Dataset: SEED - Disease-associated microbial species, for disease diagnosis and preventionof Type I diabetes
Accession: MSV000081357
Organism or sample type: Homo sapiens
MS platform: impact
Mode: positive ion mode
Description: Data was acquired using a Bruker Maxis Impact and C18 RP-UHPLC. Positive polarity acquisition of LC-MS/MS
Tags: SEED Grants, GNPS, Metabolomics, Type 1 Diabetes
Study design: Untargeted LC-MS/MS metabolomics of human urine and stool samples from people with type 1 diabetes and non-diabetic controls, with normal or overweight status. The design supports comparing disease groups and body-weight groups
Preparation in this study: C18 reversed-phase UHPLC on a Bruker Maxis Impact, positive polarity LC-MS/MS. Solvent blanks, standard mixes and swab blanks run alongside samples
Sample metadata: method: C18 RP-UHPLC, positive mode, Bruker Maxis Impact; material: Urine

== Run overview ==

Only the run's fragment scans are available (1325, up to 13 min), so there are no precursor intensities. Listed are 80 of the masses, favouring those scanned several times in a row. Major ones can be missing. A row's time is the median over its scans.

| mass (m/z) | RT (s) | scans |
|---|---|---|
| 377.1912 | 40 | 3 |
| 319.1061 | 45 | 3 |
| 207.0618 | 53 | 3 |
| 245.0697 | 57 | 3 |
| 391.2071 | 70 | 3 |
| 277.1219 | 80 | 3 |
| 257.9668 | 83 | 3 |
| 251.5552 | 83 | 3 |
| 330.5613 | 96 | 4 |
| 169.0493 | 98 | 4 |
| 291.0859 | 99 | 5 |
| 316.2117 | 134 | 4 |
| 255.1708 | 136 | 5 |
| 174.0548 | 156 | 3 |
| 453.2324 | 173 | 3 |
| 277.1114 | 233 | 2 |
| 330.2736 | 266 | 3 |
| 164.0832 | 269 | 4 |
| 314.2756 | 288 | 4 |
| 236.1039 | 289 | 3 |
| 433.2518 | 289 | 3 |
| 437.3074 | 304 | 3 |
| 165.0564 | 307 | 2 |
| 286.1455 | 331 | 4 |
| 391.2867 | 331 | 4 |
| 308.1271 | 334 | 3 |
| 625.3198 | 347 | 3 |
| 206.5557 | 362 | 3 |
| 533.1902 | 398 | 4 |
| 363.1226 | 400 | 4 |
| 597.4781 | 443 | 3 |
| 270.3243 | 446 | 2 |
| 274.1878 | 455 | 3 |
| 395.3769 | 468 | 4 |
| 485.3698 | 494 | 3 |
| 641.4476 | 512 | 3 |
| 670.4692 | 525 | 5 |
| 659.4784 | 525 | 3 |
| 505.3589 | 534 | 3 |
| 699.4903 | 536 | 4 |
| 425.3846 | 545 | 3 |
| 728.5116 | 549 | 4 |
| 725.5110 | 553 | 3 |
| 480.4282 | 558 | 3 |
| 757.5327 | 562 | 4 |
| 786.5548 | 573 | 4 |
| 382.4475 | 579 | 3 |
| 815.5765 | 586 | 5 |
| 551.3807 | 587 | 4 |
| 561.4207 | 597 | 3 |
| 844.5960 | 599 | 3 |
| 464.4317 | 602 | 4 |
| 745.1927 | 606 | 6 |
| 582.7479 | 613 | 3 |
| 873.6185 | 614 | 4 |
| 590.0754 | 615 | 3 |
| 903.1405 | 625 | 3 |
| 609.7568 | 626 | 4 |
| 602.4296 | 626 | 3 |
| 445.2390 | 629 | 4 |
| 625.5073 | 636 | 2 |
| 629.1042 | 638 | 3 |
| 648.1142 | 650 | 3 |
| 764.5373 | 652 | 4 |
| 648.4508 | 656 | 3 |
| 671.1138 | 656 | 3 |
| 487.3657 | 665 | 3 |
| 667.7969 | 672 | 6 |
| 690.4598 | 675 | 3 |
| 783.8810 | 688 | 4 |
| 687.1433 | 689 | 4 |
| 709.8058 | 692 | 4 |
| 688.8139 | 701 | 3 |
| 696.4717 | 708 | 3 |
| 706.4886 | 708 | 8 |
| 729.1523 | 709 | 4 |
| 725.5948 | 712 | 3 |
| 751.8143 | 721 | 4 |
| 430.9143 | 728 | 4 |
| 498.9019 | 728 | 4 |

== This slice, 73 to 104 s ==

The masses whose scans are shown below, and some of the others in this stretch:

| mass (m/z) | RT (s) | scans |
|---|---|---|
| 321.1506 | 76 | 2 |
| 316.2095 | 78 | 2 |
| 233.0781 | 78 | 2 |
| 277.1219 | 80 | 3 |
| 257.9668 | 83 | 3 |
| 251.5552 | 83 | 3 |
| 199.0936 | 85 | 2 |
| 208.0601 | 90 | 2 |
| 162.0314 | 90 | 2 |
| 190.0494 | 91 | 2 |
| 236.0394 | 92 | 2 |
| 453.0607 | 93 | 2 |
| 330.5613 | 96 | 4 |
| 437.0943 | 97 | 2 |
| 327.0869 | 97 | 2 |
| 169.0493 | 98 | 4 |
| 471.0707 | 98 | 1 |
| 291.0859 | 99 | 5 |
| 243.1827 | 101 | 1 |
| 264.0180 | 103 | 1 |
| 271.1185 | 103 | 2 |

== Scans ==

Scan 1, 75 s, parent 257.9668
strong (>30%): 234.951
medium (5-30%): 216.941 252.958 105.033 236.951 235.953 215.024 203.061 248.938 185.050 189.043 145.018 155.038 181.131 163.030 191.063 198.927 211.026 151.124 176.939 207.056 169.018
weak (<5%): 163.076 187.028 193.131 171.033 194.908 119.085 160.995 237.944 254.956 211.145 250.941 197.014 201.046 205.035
Likely inorganic or metal-containing ion. This scan alone may not settle the call. (p = 0.72)

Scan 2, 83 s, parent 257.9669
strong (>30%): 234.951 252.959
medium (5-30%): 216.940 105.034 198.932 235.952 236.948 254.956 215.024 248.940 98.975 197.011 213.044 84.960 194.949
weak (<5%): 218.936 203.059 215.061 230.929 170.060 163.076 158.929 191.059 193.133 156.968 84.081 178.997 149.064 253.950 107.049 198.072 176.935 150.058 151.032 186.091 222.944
Likely inorganic or metal-containing ion. (p = 0.80)

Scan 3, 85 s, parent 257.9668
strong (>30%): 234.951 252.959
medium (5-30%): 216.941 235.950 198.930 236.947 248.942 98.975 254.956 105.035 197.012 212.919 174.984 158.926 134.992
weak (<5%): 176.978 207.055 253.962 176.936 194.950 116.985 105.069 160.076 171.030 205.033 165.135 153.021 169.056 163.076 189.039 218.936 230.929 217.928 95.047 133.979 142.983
Likely inorganic or metal-containing ion. (p = 0.80)

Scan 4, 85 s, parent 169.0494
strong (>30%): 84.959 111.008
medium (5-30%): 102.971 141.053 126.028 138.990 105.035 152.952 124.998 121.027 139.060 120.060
Ion formula C8H9O4+; adduct and structure open. Much of the strong signal is not assigned to this ion.

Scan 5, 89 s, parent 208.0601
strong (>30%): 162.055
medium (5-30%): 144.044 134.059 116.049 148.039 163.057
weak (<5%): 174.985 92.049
C10H10NO4+; most likely C10H9NO4 as [M+H]+. No structure assigned. (p = 1.00). Likely class: Indoles and derivatives.
Candidates for C10H9NO4 [M+H]+, with the chance of each:
2-(7-hydroxy-2-oxo-1,3-dihydroindol-3-yl)acetic acid, O=C(O)CC1C(=O)Nc2c(O)cccc21 (0.14)
2-(6-hydroxy-2-oxo-1,3-dihydroindol-3-yl)acetic acid, O=C(O)CC1C(=O)Nc2cc(O)ccc21 (0.05)
2-(5-hydroxy-2-oxo-1,3-dihydroindol-3-yl)acetic acid, O=C(O)CC1C(=O)Nc2ccc(O)cc21 (in silico) (0.03)
other (0.78)
Fragment ions:
116.049 C8H6N+
134.059 C8H8NO+
144.044 C9H6NO+
148.039 C8H6NO2+
162.055 C9H8NO2+

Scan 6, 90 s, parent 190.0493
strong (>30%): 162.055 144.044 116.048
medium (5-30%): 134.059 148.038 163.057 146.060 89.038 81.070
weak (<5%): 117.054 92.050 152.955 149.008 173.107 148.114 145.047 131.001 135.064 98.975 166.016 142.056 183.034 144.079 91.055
Comes out with scan 5, and the two masses fit one molecule, C10H9NO4, as [M+H]+ there and [M+H-H2O]+ here. The ion is then C10H8NO3+.
Fragment ions:
89.038 C7H5+
92.050 C6H6N+
116.048 C8H6N+
134.059 C8H8NO+
144.044 C9H6NO+
146.060 C9H8NO+
148.038 C8H6NO2+
162.055 C9H8NO2+

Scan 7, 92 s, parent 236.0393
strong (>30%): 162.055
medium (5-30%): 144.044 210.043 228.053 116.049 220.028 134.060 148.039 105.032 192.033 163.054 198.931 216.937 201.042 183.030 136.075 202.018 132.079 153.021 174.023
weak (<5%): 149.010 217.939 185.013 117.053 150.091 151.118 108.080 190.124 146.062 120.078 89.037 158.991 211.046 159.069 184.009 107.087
Tentative formulas, best first: C11H10NO3S+, score 0.63. Top candidate: [M+H]+ of C11H9NO3S. If C11H10NO3S+: fragment formulas: 162.055 C9H8NO2+, 148.039 C8H6NO2+, 144.044 C9H6NO+, 136.075 C8H10NO+, 134.060 C8H8NO+, 116.049 C8H6N+, 105.032 C7H5O+. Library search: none.

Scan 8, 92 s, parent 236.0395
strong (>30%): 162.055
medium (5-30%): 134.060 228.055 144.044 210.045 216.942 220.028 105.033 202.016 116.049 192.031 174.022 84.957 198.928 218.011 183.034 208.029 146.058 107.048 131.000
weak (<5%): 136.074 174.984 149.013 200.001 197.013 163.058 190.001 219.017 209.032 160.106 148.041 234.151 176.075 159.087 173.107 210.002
Tentative formulas, best first: C11H10NO3S+, score 0.17. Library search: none.

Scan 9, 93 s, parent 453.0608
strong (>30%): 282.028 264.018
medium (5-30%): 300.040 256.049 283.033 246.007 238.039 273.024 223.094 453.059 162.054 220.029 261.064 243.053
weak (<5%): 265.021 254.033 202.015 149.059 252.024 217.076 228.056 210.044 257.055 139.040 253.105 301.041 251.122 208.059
Tentative formulas, best first: C18H17N2O10S+, score 0.24. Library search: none.

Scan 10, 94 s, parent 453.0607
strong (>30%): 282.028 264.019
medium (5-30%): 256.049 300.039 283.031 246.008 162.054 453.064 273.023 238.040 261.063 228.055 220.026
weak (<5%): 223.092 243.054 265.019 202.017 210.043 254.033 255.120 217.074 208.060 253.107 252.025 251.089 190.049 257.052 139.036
Tentative formulas, best first: C18H17N2O10S+, score 0.24. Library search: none.

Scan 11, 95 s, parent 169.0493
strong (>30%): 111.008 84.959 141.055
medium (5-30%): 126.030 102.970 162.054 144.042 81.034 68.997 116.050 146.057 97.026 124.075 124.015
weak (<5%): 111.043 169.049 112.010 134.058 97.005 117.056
Tentatively 2,6-Dimethoxyquinone, COC1=CC(=O)C=C(OC)C1=O (C8H8O4, [M+H]+). (p = 0.58). Likely class: Organooxygen compounds.
Candidates for C8H8O4 [M+H]+, with the chance of each:
2,6-Dimethoxyquinone, COC1=CC(=O)C=C(OC)C1=O (0.58)
2,5-Dimethoxy-1,4-benzoquinone, COC1=CC(=O)C(OC)=CC1=O (0.14)
4,5-dimethoxycyclohexa-3,5-diene-1,2-dione, COC1=CC(=O)C(=O)C=C1OC (0.05)
3,5-dimethoxycyclohexa-3,5-diene-1,2-dione, COC1=CC(=O)C(=O)C(OC)=C1 (0.04)
other (0.19)
Fragment ions:
68.997 C3HO2+
81.034 C5H5O+
111.008 C5H3O3+
111.043 C6H7O2+
141.055 C7H9O3+
169.049 C8H9O4+ (precursor)

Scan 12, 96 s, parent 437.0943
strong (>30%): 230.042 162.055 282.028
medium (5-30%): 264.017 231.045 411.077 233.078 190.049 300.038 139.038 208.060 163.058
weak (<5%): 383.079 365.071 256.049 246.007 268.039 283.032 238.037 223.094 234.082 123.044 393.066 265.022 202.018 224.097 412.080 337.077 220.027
Tentative composition C20H18N2NaO8+. (p = 0.87).
Fragment ions:
230.042 C10H9NNaO4+
365.071 C17H14N2NaO6+
383.079 C20H15O8+
411.077 C18H16N2NaO8+

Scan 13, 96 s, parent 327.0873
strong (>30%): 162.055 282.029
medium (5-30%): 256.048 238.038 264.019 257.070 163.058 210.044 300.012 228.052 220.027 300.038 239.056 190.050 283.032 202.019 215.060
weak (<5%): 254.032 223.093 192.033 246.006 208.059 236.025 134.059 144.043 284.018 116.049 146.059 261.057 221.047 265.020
Neutral losses: C2H7N to 282.029. Tentative formulas, best first: C10H19N2O8S+, score 0.19. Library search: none.

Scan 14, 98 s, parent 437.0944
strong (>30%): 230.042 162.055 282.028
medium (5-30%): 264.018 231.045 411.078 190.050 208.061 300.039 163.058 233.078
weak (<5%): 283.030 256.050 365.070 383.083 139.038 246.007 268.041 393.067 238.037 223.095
Tentative composition C20H18N2NaO8+. (p = 0.87).
Fragment ions:
208.061 C10H10NO4+
365.070 C20H13O7+

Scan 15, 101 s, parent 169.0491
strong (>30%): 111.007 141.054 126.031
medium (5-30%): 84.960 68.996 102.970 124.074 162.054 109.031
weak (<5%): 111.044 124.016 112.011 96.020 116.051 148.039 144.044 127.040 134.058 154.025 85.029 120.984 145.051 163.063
Tentatively 2,6-Dimethoxyquinone, COC1=CC(=O)C=C(OC)C1=O (C8H8O4, [M+H]+). (p = 0.59). Likely class: Organooxygen compounds.
Candidates for C8H8O4 [M+H]+, with the chance of each:
2,6-Dimethoxyquinone, COC1=CC(=O)C=C(OC)C1=O (0.59)
2,5-Dimethoxy-1,4-benzoquinone, COC1=CC(=O)C(OC)=CC1=O (0.14)
4,5-dimethoxycyclohexa-3,5-diene-1,2-dione, COC1=CC(=O)C(=O)C=C1OC (0.05)
3,5-dimethoxycyclohexa-3,5-diene-1,2-dione, COC1=CC(=O)C(=O)C(OC)=C1 (0.04)
other (0.18)
Fragment ions:
68.996 C3HO2+
111.007 C5H3O3+
111.044 C6H7O2+
141.054 C7H9O3+

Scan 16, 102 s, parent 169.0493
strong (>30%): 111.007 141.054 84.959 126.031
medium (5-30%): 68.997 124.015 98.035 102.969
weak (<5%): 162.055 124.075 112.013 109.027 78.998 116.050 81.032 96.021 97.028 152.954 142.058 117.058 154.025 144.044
Tentatively 2,6-Dimethoxyquinone, COC1=CC(=O)C=C(OC)C1=O (C8H8O4, [M+H]+). (p = 0.59). Likely class: Organooxygen compounds.
Candidates for C8H8O4 [M+H]+, with the chance of each:
2,6-Dimethoxyquinone, COC1=CC(=O)C=C(OC)C1=O (0.59)
2,5-Dimethoxy-1,4-benzoquinone, COC1=CC(=O)C(OC)=CC1=O (0.14)
4,5-dimethoxycyclohexa-3,5-diene-1,2-dione, COC1=CC(=O)C(=O)C=C1OC (0.05)
3,5-dimethoxycyclohexa-3,5-diene-1,2-dione, COC1=CC(=O)C(=O)C(OC)=C1 (0.04)
other (0.18)
Fragment ions:
68.997 C3HO2+
111.007 C5H3O3+
141.054 C7H9O3+

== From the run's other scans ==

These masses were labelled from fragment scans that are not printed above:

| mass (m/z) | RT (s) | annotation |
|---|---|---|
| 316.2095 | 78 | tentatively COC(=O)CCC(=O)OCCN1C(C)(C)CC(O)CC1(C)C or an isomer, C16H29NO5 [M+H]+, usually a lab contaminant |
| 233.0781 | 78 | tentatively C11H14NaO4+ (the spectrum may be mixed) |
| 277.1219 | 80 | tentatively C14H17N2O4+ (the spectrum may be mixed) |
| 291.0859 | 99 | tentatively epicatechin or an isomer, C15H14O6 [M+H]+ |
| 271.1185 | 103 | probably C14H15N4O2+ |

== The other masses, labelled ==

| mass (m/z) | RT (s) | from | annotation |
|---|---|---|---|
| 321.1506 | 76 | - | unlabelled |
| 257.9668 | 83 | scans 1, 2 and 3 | probably an inorganic or metal-containing ion |
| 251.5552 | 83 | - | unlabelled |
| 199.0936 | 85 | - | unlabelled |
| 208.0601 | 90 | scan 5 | probably C10H9NO4 [M+H]+ |
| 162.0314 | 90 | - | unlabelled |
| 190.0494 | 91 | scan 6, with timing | probably [M+H-H2O]+ of the molecule that gives 208.0601 (C10H9NO4) |
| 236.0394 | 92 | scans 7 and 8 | unlabelled |
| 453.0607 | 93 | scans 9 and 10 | unlabelled |
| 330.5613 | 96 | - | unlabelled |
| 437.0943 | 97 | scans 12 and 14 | tentatively C20H18N2NaO8+ |
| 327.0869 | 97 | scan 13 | unlabelled |
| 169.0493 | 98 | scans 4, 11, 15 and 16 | tentatively 2,6-Dimethoxyquinone, C8H8O4 [M+H]+ |
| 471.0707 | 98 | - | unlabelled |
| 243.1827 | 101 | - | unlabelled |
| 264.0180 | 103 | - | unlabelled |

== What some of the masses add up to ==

- At 90 s, 2 masses probably come from one molecule, C10H9NO4: 208.0601 [M+H]+ and 190.0494 [M+H-H2O]+.